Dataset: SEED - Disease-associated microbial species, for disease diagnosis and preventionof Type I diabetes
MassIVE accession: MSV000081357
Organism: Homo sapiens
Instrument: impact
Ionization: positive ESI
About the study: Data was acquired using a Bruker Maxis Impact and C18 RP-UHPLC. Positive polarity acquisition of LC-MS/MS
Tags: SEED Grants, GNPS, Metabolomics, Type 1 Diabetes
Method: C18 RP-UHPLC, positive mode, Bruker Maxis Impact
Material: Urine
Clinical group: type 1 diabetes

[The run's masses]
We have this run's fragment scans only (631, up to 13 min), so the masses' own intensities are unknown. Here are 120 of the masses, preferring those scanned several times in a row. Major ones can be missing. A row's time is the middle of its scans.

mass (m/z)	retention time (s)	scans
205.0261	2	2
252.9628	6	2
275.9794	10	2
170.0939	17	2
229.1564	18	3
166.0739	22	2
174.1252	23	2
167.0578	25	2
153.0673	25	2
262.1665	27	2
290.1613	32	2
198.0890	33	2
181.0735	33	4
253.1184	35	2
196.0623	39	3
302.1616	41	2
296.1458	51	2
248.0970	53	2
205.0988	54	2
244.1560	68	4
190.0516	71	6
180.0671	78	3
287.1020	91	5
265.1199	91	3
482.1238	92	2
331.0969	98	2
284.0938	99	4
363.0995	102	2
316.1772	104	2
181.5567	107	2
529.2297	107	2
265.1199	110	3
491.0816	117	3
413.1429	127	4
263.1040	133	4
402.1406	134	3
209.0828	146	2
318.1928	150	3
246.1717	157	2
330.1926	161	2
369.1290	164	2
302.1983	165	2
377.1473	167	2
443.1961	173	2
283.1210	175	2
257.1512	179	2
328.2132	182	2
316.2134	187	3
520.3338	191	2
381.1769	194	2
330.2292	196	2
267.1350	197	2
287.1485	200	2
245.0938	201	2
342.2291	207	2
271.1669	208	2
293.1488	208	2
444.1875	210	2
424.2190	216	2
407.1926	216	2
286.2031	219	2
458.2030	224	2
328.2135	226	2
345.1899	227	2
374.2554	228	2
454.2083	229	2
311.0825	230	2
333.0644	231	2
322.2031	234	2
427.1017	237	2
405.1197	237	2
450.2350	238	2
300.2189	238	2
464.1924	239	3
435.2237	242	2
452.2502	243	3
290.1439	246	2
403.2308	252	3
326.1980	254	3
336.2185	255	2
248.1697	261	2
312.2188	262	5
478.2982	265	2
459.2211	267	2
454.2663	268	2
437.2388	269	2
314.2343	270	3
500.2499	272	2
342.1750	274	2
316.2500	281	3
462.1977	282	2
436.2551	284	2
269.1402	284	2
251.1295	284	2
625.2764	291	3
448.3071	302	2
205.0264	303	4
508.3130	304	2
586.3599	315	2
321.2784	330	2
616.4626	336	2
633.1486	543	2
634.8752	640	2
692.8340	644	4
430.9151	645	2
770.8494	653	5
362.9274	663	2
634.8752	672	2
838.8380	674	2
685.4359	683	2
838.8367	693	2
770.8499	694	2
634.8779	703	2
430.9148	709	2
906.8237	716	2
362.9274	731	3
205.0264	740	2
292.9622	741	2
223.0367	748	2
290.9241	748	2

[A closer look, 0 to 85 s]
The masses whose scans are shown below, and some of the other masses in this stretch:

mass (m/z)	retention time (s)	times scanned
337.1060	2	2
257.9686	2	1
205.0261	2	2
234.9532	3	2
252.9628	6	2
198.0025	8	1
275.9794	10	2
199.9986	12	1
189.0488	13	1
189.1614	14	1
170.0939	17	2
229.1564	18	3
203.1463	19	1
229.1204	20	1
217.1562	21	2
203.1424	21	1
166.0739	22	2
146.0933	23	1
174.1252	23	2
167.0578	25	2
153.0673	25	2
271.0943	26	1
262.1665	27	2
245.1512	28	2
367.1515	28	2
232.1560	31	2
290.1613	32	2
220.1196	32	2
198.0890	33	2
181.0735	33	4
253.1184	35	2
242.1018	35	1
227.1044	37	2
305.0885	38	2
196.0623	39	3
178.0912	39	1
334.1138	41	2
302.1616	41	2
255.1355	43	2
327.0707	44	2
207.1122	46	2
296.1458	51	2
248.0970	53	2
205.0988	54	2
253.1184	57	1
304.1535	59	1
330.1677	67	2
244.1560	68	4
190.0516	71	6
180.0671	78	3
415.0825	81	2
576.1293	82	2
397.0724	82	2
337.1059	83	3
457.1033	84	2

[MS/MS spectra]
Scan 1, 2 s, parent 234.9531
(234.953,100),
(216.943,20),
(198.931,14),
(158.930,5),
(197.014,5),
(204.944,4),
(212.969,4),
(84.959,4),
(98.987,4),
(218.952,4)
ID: Likely inorganic or metal-containing ion.

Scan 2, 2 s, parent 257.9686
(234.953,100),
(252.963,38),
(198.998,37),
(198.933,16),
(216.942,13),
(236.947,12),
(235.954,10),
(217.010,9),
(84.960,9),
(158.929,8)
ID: Likely inorganic or metal-containing ion.

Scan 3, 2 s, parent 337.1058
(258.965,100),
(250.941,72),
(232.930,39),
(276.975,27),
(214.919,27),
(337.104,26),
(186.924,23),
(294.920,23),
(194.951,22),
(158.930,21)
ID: Ion formula probably C18H18NaO5+. Another ion of the same compound would help confirm this. Much of the strong signal is not assigned to this ion.

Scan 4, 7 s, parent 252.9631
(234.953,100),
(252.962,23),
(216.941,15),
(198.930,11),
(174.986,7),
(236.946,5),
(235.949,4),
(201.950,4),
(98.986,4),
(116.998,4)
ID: Likely inorganic or metal-containing ion.

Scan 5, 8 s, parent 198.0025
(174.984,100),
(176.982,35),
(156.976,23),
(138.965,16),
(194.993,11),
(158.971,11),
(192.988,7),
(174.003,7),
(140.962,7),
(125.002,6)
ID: Likely inorganic or metal-containing ion.

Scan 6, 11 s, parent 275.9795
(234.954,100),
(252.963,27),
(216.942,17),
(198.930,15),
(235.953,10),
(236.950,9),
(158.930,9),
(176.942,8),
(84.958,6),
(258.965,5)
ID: Likely inorganic or metal-containing ion.

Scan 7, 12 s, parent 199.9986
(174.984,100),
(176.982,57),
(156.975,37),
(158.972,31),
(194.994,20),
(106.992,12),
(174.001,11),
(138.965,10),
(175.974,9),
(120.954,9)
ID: Likely inorganic or metal-containing ion.

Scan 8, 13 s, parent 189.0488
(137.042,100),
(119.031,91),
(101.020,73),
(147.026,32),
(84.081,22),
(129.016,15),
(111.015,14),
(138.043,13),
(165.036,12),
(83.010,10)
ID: No formula scored well. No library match.

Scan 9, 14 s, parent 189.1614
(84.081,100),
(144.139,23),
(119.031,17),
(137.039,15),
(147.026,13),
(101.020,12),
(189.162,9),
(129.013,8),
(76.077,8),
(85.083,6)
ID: Ion formula C9H21N2O2+; adduct and structure open.
Annotated peaks: m/z 189.162 precursor; m/z 144.139 C8H18NO+ (loss of CH3NO); m/z 84.081 C5H10N+; m/z 76.077 C3H10NO+

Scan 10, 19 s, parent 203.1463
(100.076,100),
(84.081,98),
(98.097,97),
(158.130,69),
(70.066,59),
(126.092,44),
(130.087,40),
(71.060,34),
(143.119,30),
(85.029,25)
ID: No formula scored well. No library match.

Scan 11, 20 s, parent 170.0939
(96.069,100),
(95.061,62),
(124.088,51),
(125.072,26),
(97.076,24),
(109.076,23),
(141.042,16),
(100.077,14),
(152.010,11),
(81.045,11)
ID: [M+H]+ of C7H11N3O2, probably 3-methylhistidine, Cn1cncc1CC(N)C(=O)O. Likely class: Carboxylic acids and derivatives.
Annotated peaks: m/z 125.072 C6H9N2O+ (loss of CH3NO); m/z 124.088 C6H10N3+ (loss of CH2O2); m/z 109.076 C6H9N2+ (loss of CH3NO2); m/z 100.077 C5H10NO+ (loss of C2H2N2O); m/z 97.076 C5H9N2+ (piece *Cc1cncn1C); m/z 95.061 C5H7N2+ (piece *Cc1cncn1C); m/z 81.045 C4H5N2+ (piece *c1cncn1C)
Candidates for C7H11N3O2 [M+H]+, with the chance of each: 3-methylhistidine, Cn1cncc1CC(N)C(=O)O, p=0.72; 1-Methyl-L-histidine, Cn1cnc(CC(N)C(=O)O)c1, p=0.05; not listed, p=0.23

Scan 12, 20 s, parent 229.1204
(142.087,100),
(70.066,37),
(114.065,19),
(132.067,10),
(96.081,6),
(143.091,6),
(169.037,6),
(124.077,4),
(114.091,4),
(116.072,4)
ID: C10H17N2O4+; most likely C10H16N2O4 as [M+H]+. No structure assigned. Likely class: Carboxylic acids and derivatives.
Annotated peaks: m/z 142.087 C7H12NO2+ (loss of C3H5NO2); m/z 132.067 C5H10NO3+ (loss of C5H7NO); m/z 124.077 C7H10NO+; m/z 96.081 C6H10N+; m/z 70.066 C4H8N+

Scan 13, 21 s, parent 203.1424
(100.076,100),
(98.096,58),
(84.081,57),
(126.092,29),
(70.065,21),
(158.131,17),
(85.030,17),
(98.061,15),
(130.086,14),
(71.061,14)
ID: C9H19N2O3+; most likely C9H18N2O3 as [M+H]+. No structure assigned.
Annotated peaks: m/z 130.086 C6H12NO2+ (loss of C3H7NO); m/z 126.092 C7H12NO+ (loss of C2H7NO2); m/z 100.076 C5H10NO+; m/z 98.096 C6H12N+; m/z 98.061 C5H8NO+; m/z 85.030 C4H5O2+; m/z 84.081 C5H10N+; m/z 71.061 C3H7N2+; m/z 70.065 C4H8N+

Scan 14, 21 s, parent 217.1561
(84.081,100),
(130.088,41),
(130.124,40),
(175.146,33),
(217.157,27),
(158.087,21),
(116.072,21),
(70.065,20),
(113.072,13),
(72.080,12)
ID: C10H21N2O3+; most likely C10H20N2O3 as [M+H]+. No structure assigned. Likely class: Carboxylic acids and derivatives.
Annotated peaks: m/z 217.157 precursor; m/z 175.146 C8H19N2O2+ (loss of C2H2O); m/z 130.124 C7H16NO+ (loss of C3H5NO2); m/z 130.088 C6H12NO2+ (loss of C4H9NO); m/z 116.072 C5H10NO2+; m/z 113.072 C5H9N2O+; m/z 84.081 C5H10N+; m/z 72.080 C4H10N+; m/z 70.065 C4H8N+
Candidates for C10H20N2O3 [M+H]+, with the chance of each: N2-acetyl,N6,N6-dimethyllysine, CC(=O)NC(CCCCN(C)C)C(=O)O, p=0.21; not listed, p=0.79

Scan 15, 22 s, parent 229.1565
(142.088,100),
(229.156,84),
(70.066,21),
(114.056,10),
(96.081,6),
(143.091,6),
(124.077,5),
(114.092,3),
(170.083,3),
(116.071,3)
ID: [M]+ of C11H21N2O3; best candidate, uncertain: Tmap, CC(C(=O)N1CCCC1C(=O)[O-])[N+](C)(C)C.
Annotated peaks: m/z 229.156 precursor; m/z 142.088 C7H12NO2+ (loss of C4H9NO); m/z 124.077 C7H10NO+; m/z 114.056 C5H8NO2+; m/z 96.081 C6H10N+; m/z 70.066 C4H8N+
Candidates, with the chance of each: Tmap, CC(C(=O)N1CCCC1C(=O)[O-])[N+](C)(C)C as [M]+, p=0.68; C[N+](C)(C)CCC(=O)N1CCCC1C(=O)O as [M]+ (in silico), p=0.03; not listed, p=0.29

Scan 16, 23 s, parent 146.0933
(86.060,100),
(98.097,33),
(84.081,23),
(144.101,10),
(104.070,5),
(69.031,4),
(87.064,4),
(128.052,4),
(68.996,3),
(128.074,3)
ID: C5H12N3O2+; most likely C5H11N3O2 as [M+H]+. No structure assigned.
Annotated peaks: m/z 104.070 C4H10NO2+ (loss of CH2N2); m/z 86.060 C4H8NO+ (loss of CH4N2O)
Candidates for C5H11N3O2 [M+H]+, with the chance of each: 4-guanidinobutanoic acid, NC(N)=NCCCC(=O)O, p=0.35; 4-(hydrazinylmethylideneamino)butanoic acid, NN=CNCCCC(=O)O, p=0.07; not listed, p=0.58

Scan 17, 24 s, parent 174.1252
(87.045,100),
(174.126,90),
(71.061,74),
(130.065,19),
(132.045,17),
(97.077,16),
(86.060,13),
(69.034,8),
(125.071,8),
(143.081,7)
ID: C7H16N3O2+; most likely C7H15N3O2 as [M+H]+. No structure assigned. Likely class: Carboxylic acids and derivatives.
Annotated peaks: m/z 174.126 precursor; m/z 143.081 C6H11N2O2+ (loss of CH5N); m/z 125.071 C6H9N2O+; m/z 97.077 C5H9N2+ (loss of C2H7NO2); m/z 87.045 C4H7O2+ (loss of C3H9N3); m/z 86.060 C4H8NO+ (loss of C3H8N2O); m/z 71.061 C3H7N2+; m/z 69.034 C4H5O+

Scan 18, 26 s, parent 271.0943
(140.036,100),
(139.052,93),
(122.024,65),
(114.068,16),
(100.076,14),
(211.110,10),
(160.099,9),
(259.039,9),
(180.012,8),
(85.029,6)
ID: C11H15N2O6+; most likely C11H14N2O6 as [M+H]+. No structure assigned.
Annotated peaks: m/z 140.036 C6H6NO3+; m/z 139.052 C6H7N2O2+; m/z 122.024 C6H4NO2+; m/z 100.076 C5H10NO+; m/z 85.029 C4H5O2+
Candidates for C11H14N2O6 [M+H]+, with the chance of each: NC(=O)c1cccn(C2OC(CO)C(O)C2O)c1=O, p=0.25; 1 Beta-ribofuranosylpyridin-4-one 3-carboxamide, NC(=O)c1cn(C2OC(CO)C(O)C2O)ccc1=O, p=0.07; not listed, p=0.68

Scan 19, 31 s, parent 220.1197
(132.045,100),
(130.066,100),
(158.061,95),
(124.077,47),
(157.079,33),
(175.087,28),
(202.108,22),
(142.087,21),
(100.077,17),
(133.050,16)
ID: [M+H]+ of C9H17NO5, probably pantothenic acid, CC(C)(CO)C(O)C(=O)NCCC(=O)O.
Annotated peaks: m/z 202.108 C9H16NO4+ (loss of H2O); m/z 142.087 C7H12NO2+ (loss of C2H6O3); m/z 132.045 C8H6NO+; m/z 130.066 C9H8N+; m/z 124.077 C7H10NO+; m/z 100.077 C5H10NO+
Candidates for C9H17NO5 [M+H]+, with the chance of each: pantothenic acid, CC(C)(CO)C(O)C(=O)NCCC(=O)O, p=0.78; 3-[(2,4-dihydroxy-4-methylpentanoyl)amino]propanoic acid, CC(C)(O)CC(O)C(=O)NCCC(=O)O, p=0.03; not listed, p=0.19

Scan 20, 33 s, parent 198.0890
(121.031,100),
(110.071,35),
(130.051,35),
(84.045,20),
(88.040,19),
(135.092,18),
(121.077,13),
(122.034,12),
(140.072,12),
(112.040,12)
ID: C8H12N3O3+; most likely C8H11N3O3 as [M+H]+. No structure assigned.
Annotated peaks: m/z 140.072 C7H10NO2+ (loss of CH2N2O); m/z 130.051 C5H8NO3+ (loss of C3H4N2); m/z 121.077 C7H9N2+ (loss of CH3NO3); m/z 121.031 C7H5O2+ (loss of CH7N3O); m/z 112.040 C5H6NO2+ (loss of C3H6N2O); m/z 110.071 C5H8N3+ (loss of C3H4O3); m/z 88.040 C3H6NO2+; m/z 84.045 C4H6NO+

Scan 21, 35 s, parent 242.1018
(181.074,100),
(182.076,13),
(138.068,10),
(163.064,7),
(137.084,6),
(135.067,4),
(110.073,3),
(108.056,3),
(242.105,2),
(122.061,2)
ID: Appears at about the same time as scan 19, and together they fit one molecule, C9H17NO5, as [M+H]+ there and [M+Na]+ here. That would make the ion C9H17NNaO5+.

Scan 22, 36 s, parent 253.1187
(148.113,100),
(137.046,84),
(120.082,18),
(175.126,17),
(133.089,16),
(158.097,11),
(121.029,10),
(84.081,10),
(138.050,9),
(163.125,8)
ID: Ion formula probably C12H17N2O4+. This spectrum alone may not be enough to confirm it.
Annotated peaks: m/z 175.126 C11H15N2+ (loss of CH2O4); m/z 163.125 C10H15N2+ (loss of C2H2O4); m/z 158.097 C11H12N+ (loss of CH5NO4); m/z 148.113 C10H14N+; m/z 121.029 C7H5O2+; m/z 120.082 C8H10N+; m/z 84.081 C5H10N+
Candidates for C12H16N2O4 [M+H]+, with the chance of each: Ser-phe, NC(CO)C(=O)NC(Cc1ccccc1)C(=O)O, p=0.16; not listed, p=0.84

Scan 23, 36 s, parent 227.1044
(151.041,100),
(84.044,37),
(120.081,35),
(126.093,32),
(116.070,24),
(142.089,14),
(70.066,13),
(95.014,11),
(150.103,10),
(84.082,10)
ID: C10H15N2O4+; most likely C10H14N2O4 as [M+H]+. No structure assigned.
Annotated peaks: m/z 151.041 C8H7O3+ (loss of C2H8N2O); m/z 142.089 C7H12NO2+ (loss of C3H3NO2); m/z 126.093 C7H12NO+; m/z 120.081 C8H10N+; m/z 116.070 C5H10NO2+; m/z 95.014 C5H3O2+; m/z 84.082 C5H10N+; m/z 84.044 C4H6NO+; m/z 70.066 C4H8N+

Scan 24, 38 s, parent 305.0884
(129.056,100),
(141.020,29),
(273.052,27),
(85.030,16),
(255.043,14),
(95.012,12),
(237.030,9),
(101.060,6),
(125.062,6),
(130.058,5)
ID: C12H17O9+; most likely C12H16O9 as [M+H]+. No structure assigned.
Annotated peaks: m/z 141.020 C6H5O4+; m/z 129.056 C6H9O3+; m/z 125.062 C7H9O2+; m/z 101.060 C5H9O2+; m/z 95.012 C5H3O2+; m/z 85.030 C4H5O2+

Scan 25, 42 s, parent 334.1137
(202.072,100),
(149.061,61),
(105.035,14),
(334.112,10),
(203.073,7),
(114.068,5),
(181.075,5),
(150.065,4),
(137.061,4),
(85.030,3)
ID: C12H17N5NaO5+; most likely C12H17N5O5 as [M+Na]+. No structure assigned. Likely class: Purine nucleosides.
Annotated peaks: m/z 334.112 precursor; m/z 202.072 C7H9N5NaO+; m/z 149.061 C9H9O2+; m/z 114.068 C4H8N3O+; m/z 105.035 C7H5O+

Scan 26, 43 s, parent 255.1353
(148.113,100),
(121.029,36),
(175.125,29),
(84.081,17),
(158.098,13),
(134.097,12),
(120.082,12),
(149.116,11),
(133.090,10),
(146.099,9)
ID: C12H19N2O4+; most likely C12H18N2O4 as [M+H]+. No structure assigned.
Annotated peaks: m/z 175.125 C11H15N2+ (loss of CH4O4); m/z 158.098 C11H12N+; m/z 148.113 C10H14N+; m/z 146.099 C10H12N+; m/z 134.097 C9H12N+; m/z 121.029 C7H5O2+; m/z 120.082 C8H10N+; m/z 84.081 C5H10N+

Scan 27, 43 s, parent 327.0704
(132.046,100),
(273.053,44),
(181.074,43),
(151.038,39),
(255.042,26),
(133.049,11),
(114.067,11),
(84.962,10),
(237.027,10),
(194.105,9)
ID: Ion formula probably C12H16NaO9+. Another ion of the same compound would help confirm this. Much of the strong signal is not assigned to this ion.

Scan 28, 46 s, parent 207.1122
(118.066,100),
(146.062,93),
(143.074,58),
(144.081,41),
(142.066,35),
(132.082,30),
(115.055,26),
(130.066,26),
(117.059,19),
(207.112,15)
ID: [M+Na]+ of C9H16N2O2, probably N-[3-(2-oxopyrrolidin-1-yl)propyl]acetamide, CC(=O)NCCCN1CCCC1=O. Another ion of the same compound would help confirm this.
Annotated peaks: m/z 207.112 precursor; m/z 144.081 C8H11NNa+ (loss of CH5NO2); m/z 132.082 C9H10N+; m/z 130.066 C9H8N+; m/z 118.066 C8H8N+; m/z 115.055 C9H7+

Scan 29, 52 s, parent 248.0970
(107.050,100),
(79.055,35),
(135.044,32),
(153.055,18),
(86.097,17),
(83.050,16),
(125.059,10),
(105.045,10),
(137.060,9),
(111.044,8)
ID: Ion formula probably C10H18NO4S+.
Annotated peaks: m/z 153.055 C8H9O3+; m/z 137.060 C8H9O2+; m/z 135.044 C8H7O2+; m/z 125.059 C7H9O2+; m/z 111.044 C6H7O2+; m/z 107.050 C7H7O+; m/z 83.050 C5H7O+; m/z 79.055 C6H7+

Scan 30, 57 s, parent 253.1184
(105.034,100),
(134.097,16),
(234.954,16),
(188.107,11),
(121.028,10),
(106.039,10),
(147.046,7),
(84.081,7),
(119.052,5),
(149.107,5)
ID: Fragments with one fitting formula: 84.081 C5H10N+. Tentative formulas, best first: C12H17N2O4+, score 0.19. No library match.

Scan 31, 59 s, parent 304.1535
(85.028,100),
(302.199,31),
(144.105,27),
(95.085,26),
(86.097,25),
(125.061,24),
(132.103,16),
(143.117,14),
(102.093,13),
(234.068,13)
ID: Ion formula probably C12H22N3O6+. This scan alone may not settle the call.
Annotated peaks: m/z 144.105 C7H14NO2+; m/z 143.117 C7H15N2O+; m/z 132.103 C6H14NO2+; m/z 125.061 C7H9O2+; m/z 102.093 C5H12NO+; m/z 95.085 C7H11+; m/z 86.097 C5H12N+; m/z 85.028 C4H5O2+

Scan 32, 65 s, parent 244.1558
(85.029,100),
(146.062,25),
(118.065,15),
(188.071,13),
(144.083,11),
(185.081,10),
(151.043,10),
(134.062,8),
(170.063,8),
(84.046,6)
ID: Ion formula C12H22NO4+; adduct and structure open. Likely class: Fatty Acyls.
Annotated peaks: m/z 185.081 C9H13O4+ (loss of C3H9N); m/z 146.062 C9H8NO+; m/z 144.083 C10H10N+; m/z 134.062 C8H8NO+; m/z 118.065 C8H8N+; m/z 85.029 C4H5O2+; m/z 84.046 C4H6NO+

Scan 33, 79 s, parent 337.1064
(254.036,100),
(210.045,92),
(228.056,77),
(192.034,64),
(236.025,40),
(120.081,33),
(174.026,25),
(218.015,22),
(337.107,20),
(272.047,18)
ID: Tentative formulas, best first: C15H17N2O7+, score 0.15. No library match.

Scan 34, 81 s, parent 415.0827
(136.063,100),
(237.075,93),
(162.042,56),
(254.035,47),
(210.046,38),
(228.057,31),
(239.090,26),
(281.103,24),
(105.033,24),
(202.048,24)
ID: Tentative formulas, best first: C16H19N2O9S+, score 0.56. The first would be C16H18N2O9S as [M+H]+. Under C16H19N2O9S+: peaks explained: 254.035 C7H12NO7S+, 237.075 C7H13N2O7+, 228.057 C6H14NO6S+, 210.046 C6H12NO5S+, 162.042 C5H8NO5+, 136.063 C4H10NO4+, 105.033 C7H5O+. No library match.

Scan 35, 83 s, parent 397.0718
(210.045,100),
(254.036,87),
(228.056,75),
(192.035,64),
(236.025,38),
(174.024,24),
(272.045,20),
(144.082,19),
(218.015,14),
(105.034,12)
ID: Tentative formulas, best first: C16H17N2O8S+, score 0.22. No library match.

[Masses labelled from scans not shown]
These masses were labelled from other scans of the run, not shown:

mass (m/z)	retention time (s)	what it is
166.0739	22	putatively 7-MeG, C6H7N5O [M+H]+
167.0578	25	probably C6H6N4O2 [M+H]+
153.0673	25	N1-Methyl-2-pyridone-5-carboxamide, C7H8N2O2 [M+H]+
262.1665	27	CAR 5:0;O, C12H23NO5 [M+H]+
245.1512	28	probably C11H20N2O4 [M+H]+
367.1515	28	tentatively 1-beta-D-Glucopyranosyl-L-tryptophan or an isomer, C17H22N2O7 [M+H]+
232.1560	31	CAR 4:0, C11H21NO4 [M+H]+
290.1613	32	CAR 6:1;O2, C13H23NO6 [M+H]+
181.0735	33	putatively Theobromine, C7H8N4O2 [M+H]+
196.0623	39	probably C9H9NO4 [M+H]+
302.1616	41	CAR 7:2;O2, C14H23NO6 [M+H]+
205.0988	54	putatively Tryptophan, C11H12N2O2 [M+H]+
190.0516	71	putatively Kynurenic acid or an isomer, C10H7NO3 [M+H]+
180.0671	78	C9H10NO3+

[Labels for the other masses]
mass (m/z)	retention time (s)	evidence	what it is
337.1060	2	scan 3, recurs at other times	tentatively C18H18NaO5+ (the spectrum may be mixed) (perhaps background, or a peak's tail)
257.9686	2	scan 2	probably an inorganic or metal-containing ion
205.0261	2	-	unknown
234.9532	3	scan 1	probably an inorganic or metal-containing ion
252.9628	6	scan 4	probably an inorganic or metal-containing ion
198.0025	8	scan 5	probably an inorganic or metal-containing ion
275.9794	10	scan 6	probably an inorganic or metal-containing ion
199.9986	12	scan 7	probably an inorganic or metal-containing ion
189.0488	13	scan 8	unknown
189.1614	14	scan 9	C9H21N2O2+
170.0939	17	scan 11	likely 3-methylhistidine, C7H11N3O2 [M+H]+
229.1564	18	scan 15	tentatively Tmap, C11H21N2O3 [M]+
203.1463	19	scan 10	unknown
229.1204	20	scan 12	probably C10H16N2O4 [M+H]+
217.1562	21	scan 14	probably C10H20N2O3 [M+H]+
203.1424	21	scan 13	probably C9H18N2O3 [M+H]+
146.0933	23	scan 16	probably C5H11N3O2 [M+H]+
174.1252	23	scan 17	probably C7H15N3O2 [M+H]+
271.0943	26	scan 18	probably C11H14N2O6 [M+H]+
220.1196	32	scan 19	likely pantothenic acid, C9H17NO5 [M+H]+
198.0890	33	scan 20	probably C8H11N3O3 [M+H]+
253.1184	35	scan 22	tentatively C12H17N2O4+
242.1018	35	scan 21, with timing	probably [M+Na]+ of the molecule that gives 220.1196 (likely pantothenic acid)
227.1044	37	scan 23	probably C10H14N2O4 [M+H]+
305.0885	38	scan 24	probably C12H16O9 [M+H]+
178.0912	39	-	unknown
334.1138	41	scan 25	probably C12H17N5O5 [M+Na]+
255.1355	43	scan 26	probably C12H18N2O4 [M+H]+
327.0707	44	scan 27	tentatively C12H16NaO9+ (the spectrum may be mixed)
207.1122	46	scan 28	likely N-[3-(2-oxopyrrolidin-1-yl)propyl]acetamide, C9H16N2O2 [M+Na]+
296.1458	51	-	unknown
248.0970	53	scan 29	tentatively C10H18NO4S+
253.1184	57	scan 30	unknown
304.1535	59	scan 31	tentatively C12H22N3O6+
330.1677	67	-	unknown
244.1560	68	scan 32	C12H22NO4+
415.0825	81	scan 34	unknown
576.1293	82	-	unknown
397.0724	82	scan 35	unknown
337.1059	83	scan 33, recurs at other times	unknown (perhaps background, or a peak's tail)
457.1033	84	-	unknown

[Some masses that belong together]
- At 32 s, 2 masses probably come from one molecule, likely pantothenic acid (C9H17NO5): 220.1196 [M+H]+ and 242.1018 [M+Na]+.